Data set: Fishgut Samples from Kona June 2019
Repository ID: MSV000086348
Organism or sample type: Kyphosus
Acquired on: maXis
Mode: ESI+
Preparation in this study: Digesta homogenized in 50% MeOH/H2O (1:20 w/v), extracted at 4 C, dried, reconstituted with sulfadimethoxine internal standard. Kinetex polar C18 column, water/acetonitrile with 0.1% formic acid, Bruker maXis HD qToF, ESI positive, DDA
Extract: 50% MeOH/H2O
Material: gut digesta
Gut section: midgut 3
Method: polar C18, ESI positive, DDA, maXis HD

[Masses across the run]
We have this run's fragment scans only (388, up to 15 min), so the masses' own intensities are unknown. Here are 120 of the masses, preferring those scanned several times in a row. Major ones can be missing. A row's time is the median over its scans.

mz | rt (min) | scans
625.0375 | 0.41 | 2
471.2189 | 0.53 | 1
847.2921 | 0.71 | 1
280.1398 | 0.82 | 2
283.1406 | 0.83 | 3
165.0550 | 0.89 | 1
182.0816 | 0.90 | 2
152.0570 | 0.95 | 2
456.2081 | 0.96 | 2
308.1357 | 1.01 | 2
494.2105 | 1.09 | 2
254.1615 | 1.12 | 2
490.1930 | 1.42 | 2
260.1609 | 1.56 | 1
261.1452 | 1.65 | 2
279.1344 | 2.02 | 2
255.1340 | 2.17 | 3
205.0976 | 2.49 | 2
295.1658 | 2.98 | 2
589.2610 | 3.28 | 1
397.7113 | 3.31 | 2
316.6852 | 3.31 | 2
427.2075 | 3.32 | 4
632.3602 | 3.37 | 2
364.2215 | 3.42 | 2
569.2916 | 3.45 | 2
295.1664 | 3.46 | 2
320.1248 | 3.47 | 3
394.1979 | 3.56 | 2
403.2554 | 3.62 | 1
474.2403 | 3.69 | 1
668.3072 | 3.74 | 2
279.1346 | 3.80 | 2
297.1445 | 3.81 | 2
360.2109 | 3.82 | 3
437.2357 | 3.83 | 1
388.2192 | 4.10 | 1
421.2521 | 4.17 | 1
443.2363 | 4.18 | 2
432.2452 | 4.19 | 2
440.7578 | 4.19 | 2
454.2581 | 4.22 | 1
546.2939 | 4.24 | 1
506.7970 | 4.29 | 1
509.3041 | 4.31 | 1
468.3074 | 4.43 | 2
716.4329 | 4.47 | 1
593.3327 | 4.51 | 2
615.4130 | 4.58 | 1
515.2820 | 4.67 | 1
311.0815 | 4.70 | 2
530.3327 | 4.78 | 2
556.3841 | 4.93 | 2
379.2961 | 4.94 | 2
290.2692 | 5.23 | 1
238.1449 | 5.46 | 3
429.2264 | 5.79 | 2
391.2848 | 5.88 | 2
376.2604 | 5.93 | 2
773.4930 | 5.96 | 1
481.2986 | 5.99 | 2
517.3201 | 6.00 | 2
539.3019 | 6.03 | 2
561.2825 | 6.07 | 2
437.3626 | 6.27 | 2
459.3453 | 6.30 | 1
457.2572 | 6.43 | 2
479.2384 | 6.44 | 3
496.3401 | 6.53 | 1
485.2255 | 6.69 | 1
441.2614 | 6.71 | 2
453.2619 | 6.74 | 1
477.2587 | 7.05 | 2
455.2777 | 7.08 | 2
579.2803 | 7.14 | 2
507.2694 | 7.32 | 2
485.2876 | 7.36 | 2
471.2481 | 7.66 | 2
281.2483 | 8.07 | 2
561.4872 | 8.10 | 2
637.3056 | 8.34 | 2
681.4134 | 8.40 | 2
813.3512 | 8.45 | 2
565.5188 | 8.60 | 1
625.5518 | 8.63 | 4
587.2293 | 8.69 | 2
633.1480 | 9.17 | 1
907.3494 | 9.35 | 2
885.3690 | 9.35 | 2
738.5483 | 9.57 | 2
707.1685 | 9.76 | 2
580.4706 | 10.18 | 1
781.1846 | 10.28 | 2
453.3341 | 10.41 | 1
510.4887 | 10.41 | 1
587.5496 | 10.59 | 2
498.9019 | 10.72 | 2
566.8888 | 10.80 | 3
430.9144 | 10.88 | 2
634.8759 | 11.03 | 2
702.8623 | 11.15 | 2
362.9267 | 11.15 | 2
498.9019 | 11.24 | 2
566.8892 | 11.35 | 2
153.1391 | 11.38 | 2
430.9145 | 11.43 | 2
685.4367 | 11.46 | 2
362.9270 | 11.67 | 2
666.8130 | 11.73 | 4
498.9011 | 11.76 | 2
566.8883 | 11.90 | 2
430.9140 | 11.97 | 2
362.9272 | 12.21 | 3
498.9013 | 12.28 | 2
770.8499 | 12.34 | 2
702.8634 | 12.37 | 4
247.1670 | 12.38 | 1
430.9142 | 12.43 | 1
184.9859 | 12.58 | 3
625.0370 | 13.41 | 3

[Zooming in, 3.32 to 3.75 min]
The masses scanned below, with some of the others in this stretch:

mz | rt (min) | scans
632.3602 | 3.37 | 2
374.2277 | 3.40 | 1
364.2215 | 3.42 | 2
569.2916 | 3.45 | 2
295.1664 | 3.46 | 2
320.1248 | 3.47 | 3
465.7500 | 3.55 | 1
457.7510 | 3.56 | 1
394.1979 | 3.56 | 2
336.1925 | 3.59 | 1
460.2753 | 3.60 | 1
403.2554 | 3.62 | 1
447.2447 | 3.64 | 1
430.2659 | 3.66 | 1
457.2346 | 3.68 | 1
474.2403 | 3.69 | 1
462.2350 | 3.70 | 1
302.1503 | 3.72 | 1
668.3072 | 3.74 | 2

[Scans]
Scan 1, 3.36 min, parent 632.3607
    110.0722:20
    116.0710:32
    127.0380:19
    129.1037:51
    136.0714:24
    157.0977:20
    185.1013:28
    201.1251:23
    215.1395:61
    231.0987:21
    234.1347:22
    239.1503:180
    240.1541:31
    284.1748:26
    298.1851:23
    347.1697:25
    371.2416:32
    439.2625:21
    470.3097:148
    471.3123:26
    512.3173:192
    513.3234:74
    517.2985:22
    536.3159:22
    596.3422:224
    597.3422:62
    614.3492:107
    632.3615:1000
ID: Neutral losses: H2O to 614.3492. Low-mass fragments fit 157.0977 C7H13N2O2+, 116.0710 C5H10NO2+.

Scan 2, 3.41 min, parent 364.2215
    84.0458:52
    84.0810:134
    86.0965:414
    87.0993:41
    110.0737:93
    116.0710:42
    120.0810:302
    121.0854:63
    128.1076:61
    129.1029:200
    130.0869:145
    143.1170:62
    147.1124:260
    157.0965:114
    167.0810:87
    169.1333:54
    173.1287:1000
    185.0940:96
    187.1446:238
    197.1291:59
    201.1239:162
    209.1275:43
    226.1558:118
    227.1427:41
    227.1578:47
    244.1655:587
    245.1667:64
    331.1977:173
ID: Low-mass fragments fit 173.1287 C8H17N2O2+, 130.0869 C6H12NO2+, 129.1029 C6H13N2O+, 86.0965 C5H12N+, 84.0810 C5H10N+. Often a marker: 86.0965 (leucine or isoleucine immonium); isomers are possible.

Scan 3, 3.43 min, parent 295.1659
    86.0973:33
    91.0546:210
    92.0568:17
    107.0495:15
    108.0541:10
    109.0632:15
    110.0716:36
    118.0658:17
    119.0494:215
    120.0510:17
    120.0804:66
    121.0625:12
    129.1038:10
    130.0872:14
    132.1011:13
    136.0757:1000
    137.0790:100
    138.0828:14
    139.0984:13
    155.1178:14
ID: Marker ions: 136.0757 tyrosine immonium, 91.0546 benzyl/tropylium. [M+H]+, C15H22N2O4, CC(C)CC(NC(=O)C(N)Cc1ccc(O)cc1)C(=O)O, H-Tyr-Leu-OH [level 2] Could also be H-Tyr-Ile-OH (CCC(C)C(NC(=O)C(N)Cc1ccc(O)cc1)C(=O)O). Class: Carboxylic acids and derivatives.

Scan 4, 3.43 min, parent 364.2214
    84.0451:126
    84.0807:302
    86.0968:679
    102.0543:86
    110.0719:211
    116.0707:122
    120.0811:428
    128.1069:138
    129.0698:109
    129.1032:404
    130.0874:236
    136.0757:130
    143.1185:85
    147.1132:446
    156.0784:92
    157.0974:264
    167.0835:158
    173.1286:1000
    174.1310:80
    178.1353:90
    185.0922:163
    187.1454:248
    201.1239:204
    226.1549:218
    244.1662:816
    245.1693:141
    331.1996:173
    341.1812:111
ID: Low-mass fragments fit 173.1286 C8H17N2O2+, 157.0974 C7H13N2O2+, 147.1132 C6H15N2O2+, 86.0968 C5H12N+, 84.0807 C5H10N+. Often a marker: 86.0968 (leucine or isoleucine immonium), 84.0807 (lysine or pipecolate immonium); isomers are possible.

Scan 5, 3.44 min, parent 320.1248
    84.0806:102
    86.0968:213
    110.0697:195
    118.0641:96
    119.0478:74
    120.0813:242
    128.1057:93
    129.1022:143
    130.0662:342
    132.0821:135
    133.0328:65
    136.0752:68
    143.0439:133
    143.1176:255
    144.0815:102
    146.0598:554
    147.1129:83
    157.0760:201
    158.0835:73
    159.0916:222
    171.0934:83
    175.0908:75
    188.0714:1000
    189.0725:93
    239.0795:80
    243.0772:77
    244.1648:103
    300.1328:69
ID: Peaks explained: 188.0714 C11H10NO2+, 146.0598 C9H8NO+, 130.0662 C9H8N+. Tentatively aspartyltryptophan, NC(CC(=O)O)C(=O)NC(Cc1c[nH]c2ccccc12)C(=O)O or a related isomer (C15H17N3O5, [M+H]+). Confidence 0.54. Likely class: Carboxylic acids and derivatives.

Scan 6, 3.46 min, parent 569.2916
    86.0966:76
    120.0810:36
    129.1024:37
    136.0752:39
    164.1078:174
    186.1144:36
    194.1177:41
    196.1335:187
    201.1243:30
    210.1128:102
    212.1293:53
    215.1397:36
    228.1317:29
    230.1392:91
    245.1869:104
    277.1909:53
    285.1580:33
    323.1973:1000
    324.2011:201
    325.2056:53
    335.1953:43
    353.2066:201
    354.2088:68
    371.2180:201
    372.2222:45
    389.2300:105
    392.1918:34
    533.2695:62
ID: Neutral losses: C12H20O10 to 245.1869. Low-mass fragments fit 164.1078 C10H14NO+, 86.0966 C5H12N+. Tentative formulas, best first: C28H45N2O8S+, score 0.09.

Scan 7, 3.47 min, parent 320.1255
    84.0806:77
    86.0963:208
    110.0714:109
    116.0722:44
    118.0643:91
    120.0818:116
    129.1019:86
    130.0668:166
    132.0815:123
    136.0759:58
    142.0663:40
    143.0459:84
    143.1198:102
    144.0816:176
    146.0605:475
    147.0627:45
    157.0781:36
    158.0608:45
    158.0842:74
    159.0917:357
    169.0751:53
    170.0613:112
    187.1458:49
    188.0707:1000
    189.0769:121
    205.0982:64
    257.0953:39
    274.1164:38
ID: Peaks explained: 188.0707 C11H10NO2+, 146.0605 C9H8NO+. Tentatively aspartyltryptophan, NC(CC(=O)O)C(=O)NC(Cc1c[nH]c2ccccc12)C(=O)O or a related isomer (C15H17N3O5, [M+H]+). Confidence 0.59. Likely class: Carboxylic acids and derivatives.

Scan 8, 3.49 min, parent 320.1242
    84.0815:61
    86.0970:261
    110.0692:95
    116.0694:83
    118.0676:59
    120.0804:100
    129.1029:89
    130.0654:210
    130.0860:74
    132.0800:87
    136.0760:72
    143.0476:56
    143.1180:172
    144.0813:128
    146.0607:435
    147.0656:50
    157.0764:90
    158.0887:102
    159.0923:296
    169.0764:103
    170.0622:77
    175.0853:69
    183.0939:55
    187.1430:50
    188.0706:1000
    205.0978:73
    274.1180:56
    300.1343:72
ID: Fragments: 188.0706 C11H10NO2+, 159.0923 C10H11N2+, 146.0607 C9H8NO+. Tentatively aspartyltryptophan, NC(CC(=O)O)C(=O)NC(Cc1c[nH]c2ccccc12)C(=O)O or a related isomer (C15H17N3O5, [M+H]+). Confidence 0.58. Likely class: Carboxylic acids and derivatives.

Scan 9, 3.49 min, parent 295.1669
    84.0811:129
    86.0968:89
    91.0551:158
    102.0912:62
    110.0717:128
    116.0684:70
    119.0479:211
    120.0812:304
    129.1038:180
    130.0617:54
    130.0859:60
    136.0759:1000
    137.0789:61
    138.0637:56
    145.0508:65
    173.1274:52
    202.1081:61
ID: Fragment formulas: 136.0759 C8H10NO+, 91.0551 C7H7+, 84.0811 C5H10N+. [M+H]+ of C15H22N2O4; probably H-Tyr-Leu-OH, CC(C)CC(NC(=O)C(N)Cc1ccc(O)cc1)C(=O)O or a near isomer. Confidence 0.88. Likely class: Carboxylic acids and derivatives.
Possible structures for C15H22N2O4 [M+H]+ (probability):
H-Tyr-Leu-OH, CC(C)CC(NC(=O)C(N)Cc1ccc(O)cc1)C(=O)O 37%
H-Tyr-Ile-OH, CCC(C)C(NC(=O)C(N)Cc1ccc(O)cc1)C(=O)O 9%
not listed 54%

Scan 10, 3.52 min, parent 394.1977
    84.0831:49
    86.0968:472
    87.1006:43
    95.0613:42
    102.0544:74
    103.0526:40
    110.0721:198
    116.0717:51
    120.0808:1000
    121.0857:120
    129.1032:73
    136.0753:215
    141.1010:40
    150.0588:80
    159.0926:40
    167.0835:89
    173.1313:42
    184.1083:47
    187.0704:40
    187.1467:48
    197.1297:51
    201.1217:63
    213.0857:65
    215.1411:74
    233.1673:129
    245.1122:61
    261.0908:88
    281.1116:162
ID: Assigned ions: 261.0908 C18H13O2+, 136.0753 C8H10NO+, 110.0721 C5H8N3+, 86.0968 C5H12N+. C19H28N3O6+; most likely C19H27N3O6 as [M+H]+. No structure assigned. Confidence 0.80.
Possible structures for C19H27N3O6 [M+H]+ (probability):
Leu-Phe-Asp, CC(C)CC(N)C(=O)NC(Cc1ccccc1)C(=O)NC(CC(=O)O)C(=O)O 20%
Leu-Asp-Phe, CC(C)CC(N)C(=O)NC(CC(=O)O)C(=O)NC(Cc1ccccc1)C(=O)O 15%
Asp-Leu-Phe, CC(C)CC(NC(=O)C(N)CC(=O)O)C(=O)NC(Cc1ccccc1)C(=O)O 9%
Phe-Leu-Asp, CC(C)CC(NC(=O)C(N)Cc1ccccc1)C(=O)NC(CC(=O)O)C(=O)O 6%
Phe-Ile-Asp, CCC(C)C(NC(=O)C(N)Cc1ccccc1)C(=O)NC(CC(=O)O)C(=O)O 5%
not listed 45%

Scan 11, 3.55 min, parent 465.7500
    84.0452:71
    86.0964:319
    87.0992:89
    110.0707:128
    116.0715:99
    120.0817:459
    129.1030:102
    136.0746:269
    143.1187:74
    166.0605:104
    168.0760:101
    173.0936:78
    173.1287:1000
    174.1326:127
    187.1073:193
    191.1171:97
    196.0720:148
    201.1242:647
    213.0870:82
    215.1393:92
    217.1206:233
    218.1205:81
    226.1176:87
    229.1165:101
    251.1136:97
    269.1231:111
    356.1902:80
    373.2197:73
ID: Low-mass fragments fit 173.1287 C8H17N2O2+, 143.1187 C7H15N2O+, 129.1030 C6H13N2O+, 116.0715 C5H10NO2+, 86.0964 C5H12N+. Often a marker: 86.0964 (leucine or isoleucine immonium); isomers are possible.

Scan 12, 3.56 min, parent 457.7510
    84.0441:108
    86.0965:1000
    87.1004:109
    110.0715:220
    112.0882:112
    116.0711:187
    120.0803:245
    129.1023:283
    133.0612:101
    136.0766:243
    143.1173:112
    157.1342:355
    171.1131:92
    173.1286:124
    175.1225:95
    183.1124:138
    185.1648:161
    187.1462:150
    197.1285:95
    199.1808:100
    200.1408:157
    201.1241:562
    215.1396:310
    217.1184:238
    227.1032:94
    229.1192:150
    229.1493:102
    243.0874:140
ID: Low-mass fragments fit 157.1342 C8H17N2O+, 136.0766 C8H10NO+, 129.1023 C6H13N2O+, 110.0715 C5H8N3+, 86.0965 C5H12N+. Often a marker: 136.0766 (tyrosine immonium), 110.0715 (histidine immonium), 86.0965 (leucine or isoleucine immonium); isomers are possible.

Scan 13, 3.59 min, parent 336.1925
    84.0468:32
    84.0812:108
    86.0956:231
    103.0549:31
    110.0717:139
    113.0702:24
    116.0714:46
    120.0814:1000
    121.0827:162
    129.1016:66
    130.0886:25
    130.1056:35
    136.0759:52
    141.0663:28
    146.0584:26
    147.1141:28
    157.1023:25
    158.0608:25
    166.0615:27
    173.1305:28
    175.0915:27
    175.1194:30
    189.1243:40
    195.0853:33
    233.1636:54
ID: Assigned ions: 189.1243 C8H17N2O3+, 136.0759 C8H10NO+, 129.1016 C6H13N2O+, 116.0714 C5H10NO2+, 110.0717 C5H8N3+, 84.0812 C5H10N+. C17H26N3O4+; most likely C17H25N3O4 as [M+H]+. No structure assigned. Confidence 0.97.
Possible structures for C17H25N3O4 [M+H]+ (probability):
Phe-Leu-Gly, CC(C)CC(NC(=O)C(N)Cc1ccccc1)C(=O)NCC(=O)O 11%
Phe-Ile-Gly, CCC(C)C(NC(=O)C(N)Cc1ccccc1)C(=O)NCC(=O)O 10%
not listed 79%

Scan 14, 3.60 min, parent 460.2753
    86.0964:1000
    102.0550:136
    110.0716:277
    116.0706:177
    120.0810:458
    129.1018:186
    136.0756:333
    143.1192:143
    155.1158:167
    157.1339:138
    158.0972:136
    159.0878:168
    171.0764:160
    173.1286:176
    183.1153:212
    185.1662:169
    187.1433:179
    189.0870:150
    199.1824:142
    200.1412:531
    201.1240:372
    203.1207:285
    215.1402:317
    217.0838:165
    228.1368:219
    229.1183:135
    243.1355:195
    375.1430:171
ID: Ion formula probably C20H38N5O7+. The call may need more than this one scan. Confidence 0.59.

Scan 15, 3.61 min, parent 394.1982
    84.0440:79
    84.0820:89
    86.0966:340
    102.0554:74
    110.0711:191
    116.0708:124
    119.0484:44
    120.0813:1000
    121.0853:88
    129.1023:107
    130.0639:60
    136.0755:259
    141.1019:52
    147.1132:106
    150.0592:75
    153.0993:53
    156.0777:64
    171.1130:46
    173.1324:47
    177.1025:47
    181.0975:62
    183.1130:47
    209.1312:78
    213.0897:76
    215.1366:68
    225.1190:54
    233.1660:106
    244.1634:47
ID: Assigned ions: 136.0755 C8H10NO+, 86.0966 C5H12N+. C19H28N3O6+; most likely C19H27N3O6 as [M+H]+. No structure assigned. Confidence 0.76.
Possible structures for C19H27N3O6 [M+H]+ (probability):
Leu-Phe-Asp, CC(C)CC(N)C(=O)NC(Cc1ccccc1)C(=O)NC(CC(=O)O)C(=O)O 15%
Phe-Leu-Asp, CC(C)CC(NC(=O)C(N)Cc1ccccc1)C(=O)NC(CC(=O)O)C(=O)O 13%
Leu-Asp-Phe, CC(C)CC(N)C(=O)NC(CC(=O)O)C(=O)NC(Cc1ccccc1)C(=O)O 12%
Asp-Leu-Phe, CC(C)CC(NC(=O)C(N)CC(=O)O)C(=O)NC(Cc1ccccc1)C(=O)O 10%
Phe-Ile-Asp, CCC(C)C(NC(=O)C(N)Cc1ccccc1)C(=O)NC(CC(=O)O)C(=O)O 4%
not listed 46%

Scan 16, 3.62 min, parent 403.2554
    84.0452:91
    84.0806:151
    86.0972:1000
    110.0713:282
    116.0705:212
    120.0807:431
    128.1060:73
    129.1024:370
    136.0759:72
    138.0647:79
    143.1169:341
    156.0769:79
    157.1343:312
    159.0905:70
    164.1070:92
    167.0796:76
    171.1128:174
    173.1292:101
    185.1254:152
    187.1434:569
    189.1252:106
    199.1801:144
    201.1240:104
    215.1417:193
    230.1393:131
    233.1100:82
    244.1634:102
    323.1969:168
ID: C18H35N4O6+; most likely C18H34N4O6 as [M+H]+. No structure assigned. This scan alone may not settle the call. Confidence 0.71.

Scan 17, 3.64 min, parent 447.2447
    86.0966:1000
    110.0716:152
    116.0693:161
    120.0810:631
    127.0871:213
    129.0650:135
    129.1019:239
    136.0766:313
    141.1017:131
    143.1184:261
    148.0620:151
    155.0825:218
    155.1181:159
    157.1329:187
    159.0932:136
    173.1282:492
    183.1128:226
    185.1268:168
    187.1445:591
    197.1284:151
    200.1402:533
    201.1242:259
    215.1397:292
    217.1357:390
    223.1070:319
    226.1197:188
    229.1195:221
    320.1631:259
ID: Low-mass fragments fit 155.0825 C7H11N2O2+, 143.1184 C7H15N2O+, 136.0766 C8H10NO+, 127.0871 C6H11N2O+, 86.0966 C5H12N+. Often a marker: 136.0766 (tyrosine immonium), 86.0966 (leucine or isoleucine immonium); isomers are possible.

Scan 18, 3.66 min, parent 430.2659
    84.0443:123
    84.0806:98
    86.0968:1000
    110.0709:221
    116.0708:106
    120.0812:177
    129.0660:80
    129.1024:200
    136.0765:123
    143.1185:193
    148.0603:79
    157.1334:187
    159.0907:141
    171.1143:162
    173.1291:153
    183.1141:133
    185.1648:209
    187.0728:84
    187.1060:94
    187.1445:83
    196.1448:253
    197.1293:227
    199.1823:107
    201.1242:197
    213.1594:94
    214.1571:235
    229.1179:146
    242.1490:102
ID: Fragment formulas: 196.1448 C10H18N3O+, 86.0968 C5H12N+. C19H36N5O6+; most likely C19H35N5O6 as [M+H]+. No structure assigned. Confidence 0.93.
Possible structures for C19H35N5O6 [M+H]+ (probability):
CC(C)CC(NC(=O)C(N)CCC(N)=O)C(=O)NC(CC(C)C)C(=O)NCC(=O)O 15%
not listed 85%

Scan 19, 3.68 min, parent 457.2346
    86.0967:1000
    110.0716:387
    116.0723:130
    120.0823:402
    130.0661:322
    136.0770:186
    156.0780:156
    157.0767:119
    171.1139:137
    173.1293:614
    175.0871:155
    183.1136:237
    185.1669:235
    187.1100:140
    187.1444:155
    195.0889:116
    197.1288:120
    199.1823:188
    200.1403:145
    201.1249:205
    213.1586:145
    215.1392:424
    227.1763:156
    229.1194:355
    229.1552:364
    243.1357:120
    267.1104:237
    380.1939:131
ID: Low-mass fragments fit 173.1293 C8H17N2O2+, 157.0767 C10H9N2+, 110.0716 C5H8N3+, 86.0967 C5H12N+. Often a marker: 110.0716 (histidine immonium), 86.0967 (leucine or isoleucine immonium); isomers are possible.

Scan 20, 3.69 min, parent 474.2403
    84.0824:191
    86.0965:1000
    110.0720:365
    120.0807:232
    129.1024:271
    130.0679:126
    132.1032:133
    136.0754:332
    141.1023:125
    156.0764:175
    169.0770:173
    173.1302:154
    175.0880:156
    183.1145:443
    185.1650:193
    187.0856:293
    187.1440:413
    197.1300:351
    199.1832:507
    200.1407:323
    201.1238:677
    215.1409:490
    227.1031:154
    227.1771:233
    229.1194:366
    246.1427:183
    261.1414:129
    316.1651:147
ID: Low-mass fragments fit 169.0770 C11H9N2+, 141.1023 C7H13N2O+, 129.1024 C6H13N2O+, 86.0965 C5H12N+. Often a marker: 86.0965 (leucine or isoleucine immonium); isomers are possible.

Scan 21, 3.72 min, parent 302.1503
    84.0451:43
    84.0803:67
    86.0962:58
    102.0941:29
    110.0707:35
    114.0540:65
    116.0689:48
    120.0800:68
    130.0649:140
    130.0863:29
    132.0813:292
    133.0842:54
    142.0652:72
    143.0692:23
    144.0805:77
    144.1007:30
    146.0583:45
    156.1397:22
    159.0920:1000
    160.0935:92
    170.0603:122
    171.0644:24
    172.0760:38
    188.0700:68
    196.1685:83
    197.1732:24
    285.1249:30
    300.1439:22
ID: Fragments: 170.0603 C11H8NO+, 159.0920 C10H11N2+, 144.0805 C10H10N+, 142.0652 C10H8N+, 132.0813 C9H10N+, 130.0649 C9H8N+. [M+H]+ of C16H19N3O3; probably trp-pro, NC(Cc1c[nH]c2ccccc12)C(=O)N1CCCC1C(=O)O or a near isomer. Confidence 0.82. Likely class: Carboxylic acids and derivatives.

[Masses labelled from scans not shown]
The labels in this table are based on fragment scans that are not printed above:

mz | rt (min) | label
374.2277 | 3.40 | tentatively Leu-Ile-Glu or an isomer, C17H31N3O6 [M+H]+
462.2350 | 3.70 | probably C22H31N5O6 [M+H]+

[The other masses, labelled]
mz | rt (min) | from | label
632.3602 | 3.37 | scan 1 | unassigned
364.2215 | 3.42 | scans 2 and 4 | unassigned
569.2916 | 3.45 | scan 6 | unassigned
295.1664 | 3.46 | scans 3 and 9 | putatively H-Tyr-Leu-OH or an isomer, C15H22N2O4 [M+H]+
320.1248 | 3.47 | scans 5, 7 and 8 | tentatively aspartyltryptophan or an isomer, C15H17N3O5 [M+H]+
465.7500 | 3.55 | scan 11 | unassigned
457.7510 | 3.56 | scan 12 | unassigned
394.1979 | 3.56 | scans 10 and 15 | probably C19H27N3O6 [M+H]+
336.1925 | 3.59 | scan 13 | probably C17H25N3O4 [M+H]+
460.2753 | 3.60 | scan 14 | tentatively C20H38N5O7+
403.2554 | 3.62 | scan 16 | probably C18H34N4O6 [M+H]+
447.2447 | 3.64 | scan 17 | unassigned
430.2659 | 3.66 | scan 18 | probably C19H35N5O6 [M+H]+
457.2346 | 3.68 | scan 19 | unassigned
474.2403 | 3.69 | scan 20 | unassigned
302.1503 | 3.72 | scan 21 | likely trp-pro or an isomer, C16H19N3O3 [M+H]+
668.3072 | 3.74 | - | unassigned